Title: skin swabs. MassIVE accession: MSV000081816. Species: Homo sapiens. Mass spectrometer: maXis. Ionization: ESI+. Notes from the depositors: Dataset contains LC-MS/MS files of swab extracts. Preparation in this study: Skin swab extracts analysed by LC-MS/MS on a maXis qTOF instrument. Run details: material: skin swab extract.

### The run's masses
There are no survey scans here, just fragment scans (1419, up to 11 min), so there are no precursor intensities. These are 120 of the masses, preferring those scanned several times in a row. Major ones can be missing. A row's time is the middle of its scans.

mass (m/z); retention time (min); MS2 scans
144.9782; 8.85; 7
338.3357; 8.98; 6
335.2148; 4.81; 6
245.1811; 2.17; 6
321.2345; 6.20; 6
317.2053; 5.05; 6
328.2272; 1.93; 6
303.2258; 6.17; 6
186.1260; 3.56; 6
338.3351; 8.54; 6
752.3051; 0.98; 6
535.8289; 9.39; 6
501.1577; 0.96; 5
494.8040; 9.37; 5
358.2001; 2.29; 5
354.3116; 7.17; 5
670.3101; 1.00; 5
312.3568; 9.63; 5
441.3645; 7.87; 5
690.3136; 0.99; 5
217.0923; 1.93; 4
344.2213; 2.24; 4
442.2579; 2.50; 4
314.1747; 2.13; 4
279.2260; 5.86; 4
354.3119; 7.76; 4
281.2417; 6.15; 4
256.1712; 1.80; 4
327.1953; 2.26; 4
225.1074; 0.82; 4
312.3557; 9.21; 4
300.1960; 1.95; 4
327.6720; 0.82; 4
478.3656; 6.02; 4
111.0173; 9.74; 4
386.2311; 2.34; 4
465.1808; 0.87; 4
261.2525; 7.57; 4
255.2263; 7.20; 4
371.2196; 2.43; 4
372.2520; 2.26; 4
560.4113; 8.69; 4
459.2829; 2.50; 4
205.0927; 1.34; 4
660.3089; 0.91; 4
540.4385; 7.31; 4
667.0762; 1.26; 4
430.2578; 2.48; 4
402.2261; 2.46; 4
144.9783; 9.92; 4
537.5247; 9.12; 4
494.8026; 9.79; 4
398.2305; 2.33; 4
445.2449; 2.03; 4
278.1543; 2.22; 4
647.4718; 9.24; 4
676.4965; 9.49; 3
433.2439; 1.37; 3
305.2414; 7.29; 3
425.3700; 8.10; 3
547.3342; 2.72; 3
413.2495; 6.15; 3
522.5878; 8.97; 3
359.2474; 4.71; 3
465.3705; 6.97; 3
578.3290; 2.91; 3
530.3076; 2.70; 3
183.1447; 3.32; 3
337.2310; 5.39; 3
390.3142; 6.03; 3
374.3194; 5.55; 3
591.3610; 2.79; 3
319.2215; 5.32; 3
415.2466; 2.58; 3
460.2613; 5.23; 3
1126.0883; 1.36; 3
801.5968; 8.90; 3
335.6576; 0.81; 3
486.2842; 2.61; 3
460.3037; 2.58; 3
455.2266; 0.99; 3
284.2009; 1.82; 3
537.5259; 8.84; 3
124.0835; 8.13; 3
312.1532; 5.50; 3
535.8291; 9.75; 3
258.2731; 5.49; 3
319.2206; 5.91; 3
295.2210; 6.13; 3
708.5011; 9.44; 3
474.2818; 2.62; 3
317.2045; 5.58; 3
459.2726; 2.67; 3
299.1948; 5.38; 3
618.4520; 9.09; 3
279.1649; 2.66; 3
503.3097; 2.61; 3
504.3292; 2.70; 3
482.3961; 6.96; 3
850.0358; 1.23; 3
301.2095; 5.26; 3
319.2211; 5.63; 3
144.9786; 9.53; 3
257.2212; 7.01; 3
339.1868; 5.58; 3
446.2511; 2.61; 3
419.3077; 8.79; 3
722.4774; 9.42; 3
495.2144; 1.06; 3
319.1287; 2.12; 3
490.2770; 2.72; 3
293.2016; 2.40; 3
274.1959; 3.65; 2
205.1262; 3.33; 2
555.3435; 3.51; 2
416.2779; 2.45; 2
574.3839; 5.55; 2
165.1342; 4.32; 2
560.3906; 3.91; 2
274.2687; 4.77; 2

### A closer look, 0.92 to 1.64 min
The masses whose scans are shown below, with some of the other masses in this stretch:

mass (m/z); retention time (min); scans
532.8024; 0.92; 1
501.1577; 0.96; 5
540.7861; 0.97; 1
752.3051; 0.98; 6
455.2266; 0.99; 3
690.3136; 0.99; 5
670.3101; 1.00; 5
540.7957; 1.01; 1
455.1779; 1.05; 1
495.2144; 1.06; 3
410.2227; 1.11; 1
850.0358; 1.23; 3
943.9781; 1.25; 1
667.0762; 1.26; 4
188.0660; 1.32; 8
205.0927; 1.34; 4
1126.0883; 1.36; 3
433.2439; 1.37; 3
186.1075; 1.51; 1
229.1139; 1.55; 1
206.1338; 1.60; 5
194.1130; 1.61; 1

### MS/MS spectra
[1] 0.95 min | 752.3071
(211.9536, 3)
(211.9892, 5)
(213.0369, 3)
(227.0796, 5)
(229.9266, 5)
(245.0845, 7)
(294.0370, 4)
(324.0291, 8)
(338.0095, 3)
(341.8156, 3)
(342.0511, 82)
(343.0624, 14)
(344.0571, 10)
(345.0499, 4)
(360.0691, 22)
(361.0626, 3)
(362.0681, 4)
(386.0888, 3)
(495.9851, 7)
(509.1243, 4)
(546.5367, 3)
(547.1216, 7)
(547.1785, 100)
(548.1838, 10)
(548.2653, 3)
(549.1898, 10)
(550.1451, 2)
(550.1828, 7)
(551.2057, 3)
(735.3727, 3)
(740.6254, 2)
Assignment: Candidate ion formulas, none certain: C43H46NO11+, score 0.24.

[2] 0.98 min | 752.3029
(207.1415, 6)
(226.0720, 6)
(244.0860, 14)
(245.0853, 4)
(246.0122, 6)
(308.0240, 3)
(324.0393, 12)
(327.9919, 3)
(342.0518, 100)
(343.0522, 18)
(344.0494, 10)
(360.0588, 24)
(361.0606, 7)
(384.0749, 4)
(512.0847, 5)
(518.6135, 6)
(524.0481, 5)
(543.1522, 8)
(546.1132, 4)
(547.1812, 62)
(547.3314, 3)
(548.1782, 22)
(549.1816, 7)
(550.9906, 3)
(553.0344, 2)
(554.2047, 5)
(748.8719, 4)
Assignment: Candidate ion formulas, none certain: C39H50N3O8S2+, score 0.19.

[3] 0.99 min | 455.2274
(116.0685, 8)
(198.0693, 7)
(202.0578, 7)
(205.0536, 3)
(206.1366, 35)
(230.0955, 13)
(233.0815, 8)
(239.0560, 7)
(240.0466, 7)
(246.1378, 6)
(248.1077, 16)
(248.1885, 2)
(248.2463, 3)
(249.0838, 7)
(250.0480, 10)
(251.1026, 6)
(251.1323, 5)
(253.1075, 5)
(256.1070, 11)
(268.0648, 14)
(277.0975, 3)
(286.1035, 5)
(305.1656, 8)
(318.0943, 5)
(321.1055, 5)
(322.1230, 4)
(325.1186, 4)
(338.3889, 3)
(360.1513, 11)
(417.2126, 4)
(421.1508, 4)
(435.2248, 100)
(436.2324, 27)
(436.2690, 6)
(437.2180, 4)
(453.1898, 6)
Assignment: Neutral losses: HF to 435.2248. Low-mass fragments fit 116.0685 C5H10NO2+.

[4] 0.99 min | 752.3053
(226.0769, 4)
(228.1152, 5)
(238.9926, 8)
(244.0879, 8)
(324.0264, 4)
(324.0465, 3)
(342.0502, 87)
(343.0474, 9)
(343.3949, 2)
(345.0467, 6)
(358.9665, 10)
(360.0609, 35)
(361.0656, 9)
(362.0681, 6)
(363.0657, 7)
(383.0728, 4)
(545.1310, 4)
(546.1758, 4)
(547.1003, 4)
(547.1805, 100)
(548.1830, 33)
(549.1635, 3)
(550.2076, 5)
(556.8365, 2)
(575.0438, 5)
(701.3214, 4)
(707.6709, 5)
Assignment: Candidate ion formulas, none certain: C43H46NO11+, score 0.11.

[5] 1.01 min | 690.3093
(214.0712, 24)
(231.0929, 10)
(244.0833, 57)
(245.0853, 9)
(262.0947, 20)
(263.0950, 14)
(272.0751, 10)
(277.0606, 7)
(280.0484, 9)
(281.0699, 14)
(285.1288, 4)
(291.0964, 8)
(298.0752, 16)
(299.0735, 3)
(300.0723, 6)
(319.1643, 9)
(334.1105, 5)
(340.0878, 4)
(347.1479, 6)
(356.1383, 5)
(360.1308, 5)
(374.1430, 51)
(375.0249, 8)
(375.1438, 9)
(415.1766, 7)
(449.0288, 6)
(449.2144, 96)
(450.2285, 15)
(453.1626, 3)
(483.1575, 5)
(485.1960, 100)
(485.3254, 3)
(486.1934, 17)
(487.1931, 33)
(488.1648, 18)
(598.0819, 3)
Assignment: Candidate ion formulas, none certain: C35H48NO13+, score 0.14.

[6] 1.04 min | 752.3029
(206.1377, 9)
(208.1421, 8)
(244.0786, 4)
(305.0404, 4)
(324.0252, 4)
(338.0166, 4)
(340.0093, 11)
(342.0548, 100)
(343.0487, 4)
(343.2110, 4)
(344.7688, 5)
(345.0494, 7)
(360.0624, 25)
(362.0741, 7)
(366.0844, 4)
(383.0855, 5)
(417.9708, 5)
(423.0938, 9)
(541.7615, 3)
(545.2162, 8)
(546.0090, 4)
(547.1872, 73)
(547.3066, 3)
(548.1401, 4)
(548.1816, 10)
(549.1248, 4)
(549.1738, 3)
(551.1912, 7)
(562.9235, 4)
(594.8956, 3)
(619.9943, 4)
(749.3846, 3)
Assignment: Candidate ion formulas, none certain: C39H50N3O8S2+, score 0.18.

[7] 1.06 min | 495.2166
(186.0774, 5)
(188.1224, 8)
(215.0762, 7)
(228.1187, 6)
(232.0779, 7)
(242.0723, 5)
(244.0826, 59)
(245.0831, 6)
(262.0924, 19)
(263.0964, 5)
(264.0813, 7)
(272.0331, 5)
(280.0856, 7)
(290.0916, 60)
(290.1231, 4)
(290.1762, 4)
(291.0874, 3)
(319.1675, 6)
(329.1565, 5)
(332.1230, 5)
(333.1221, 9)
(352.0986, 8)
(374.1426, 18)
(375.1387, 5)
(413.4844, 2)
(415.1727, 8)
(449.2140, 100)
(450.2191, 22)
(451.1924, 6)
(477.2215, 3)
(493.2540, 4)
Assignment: Neutral losses: CH2O2 to 449.2140. Candidate ion formulas, none certain: C24H35N2O7S+, score 0.24.

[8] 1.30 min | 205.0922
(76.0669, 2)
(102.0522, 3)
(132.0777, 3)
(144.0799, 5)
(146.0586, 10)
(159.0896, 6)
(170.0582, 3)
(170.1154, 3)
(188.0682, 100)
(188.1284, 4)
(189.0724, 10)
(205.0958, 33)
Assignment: Candidate ion formulas, none certain: C9H14N2NaO2+, score 0.09.

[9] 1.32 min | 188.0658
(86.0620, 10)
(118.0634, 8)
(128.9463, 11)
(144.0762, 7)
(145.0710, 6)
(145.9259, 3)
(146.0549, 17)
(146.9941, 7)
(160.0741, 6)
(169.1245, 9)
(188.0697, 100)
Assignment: Best ion formula, uncertain: C9H11NNaO2+. A better scan would help confirm this.

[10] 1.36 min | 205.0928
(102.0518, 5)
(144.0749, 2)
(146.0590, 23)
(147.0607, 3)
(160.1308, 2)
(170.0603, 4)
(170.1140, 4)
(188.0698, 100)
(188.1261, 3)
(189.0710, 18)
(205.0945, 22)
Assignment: Best ion formula, uncertain: C9H14N2NaO2+. This ion alone may not settle the call. Estimated probability 0.53.
Fragment ions: m/z 188.0698 C9H11NNaO2+ (loss of NH3); m/z 205.0945 precursor

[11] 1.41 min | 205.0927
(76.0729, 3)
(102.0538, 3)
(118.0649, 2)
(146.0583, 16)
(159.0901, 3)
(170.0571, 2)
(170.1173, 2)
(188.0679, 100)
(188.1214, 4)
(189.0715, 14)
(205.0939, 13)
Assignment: Candidate ion formulas, none certain: C9H14N2NaO2+, score 0.08.

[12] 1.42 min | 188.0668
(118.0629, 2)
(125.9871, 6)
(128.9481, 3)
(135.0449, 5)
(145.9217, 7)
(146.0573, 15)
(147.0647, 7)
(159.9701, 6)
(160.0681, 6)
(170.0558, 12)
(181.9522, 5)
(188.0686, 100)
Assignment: Best ion formula, uncertain: C9H11NNaO2+. A better scan would help confirm this. Estimated probability 0.76.
Fragment ions: m/z 118.0629 C6H9NNa+ (loss of C3H2O2); m/z 135.0449 C8H7O2+ (loss of CH4NNa); m/z 146.0573 C7H9NNaO+ (loss of C2H2O); m/z 170.0558 C9H9NNaO+ (loss of H2O); m/z 188.0686 precursor

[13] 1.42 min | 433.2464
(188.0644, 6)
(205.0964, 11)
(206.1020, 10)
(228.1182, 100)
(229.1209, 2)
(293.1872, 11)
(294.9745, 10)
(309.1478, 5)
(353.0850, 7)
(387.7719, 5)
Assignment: Tentatively Dexpanthenol, CC(C)(CO)C(O)C(=O)NCCCO (C9H19NO4, [2M+Na]+). This ion alone may not settle the call. Estimated probability 0.51.
Fragment ions: m/z 206.1020 C8H16NO5+; m/z 228.1182 C9H19NNaO4+; m/z 293.1872 C16H25N2O3+

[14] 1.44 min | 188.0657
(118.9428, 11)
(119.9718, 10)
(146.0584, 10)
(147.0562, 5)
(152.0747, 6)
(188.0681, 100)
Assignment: Best ion formula, uncertain: C9H11NNaO2+. A better scan would help confirm this.

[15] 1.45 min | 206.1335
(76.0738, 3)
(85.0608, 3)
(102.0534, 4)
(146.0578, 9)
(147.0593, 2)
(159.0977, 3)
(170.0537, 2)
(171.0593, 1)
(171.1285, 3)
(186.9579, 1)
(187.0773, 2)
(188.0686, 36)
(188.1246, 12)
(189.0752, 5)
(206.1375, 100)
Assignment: Unassigned.

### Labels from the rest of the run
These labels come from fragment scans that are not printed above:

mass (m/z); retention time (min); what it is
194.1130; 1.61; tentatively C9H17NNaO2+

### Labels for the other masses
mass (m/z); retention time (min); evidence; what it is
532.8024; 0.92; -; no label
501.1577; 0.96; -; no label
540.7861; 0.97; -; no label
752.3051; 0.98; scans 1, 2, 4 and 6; no label
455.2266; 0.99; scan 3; no label
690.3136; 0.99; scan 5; no label
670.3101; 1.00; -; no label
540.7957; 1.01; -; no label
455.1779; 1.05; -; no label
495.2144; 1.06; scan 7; no label
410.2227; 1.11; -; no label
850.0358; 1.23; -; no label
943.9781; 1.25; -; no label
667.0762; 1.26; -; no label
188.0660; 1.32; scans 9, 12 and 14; tentatively C9H11NNaO2+
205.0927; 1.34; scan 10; tentatively C9H14N2NaO2+
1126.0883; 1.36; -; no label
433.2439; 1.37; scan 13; tentatively Dexpanthenol, C9H19NO4 [2M+Na]+
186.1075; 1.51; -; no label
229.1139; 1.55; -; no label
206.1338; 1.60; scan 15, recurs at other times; no label (perhaps background, or a peak's tail)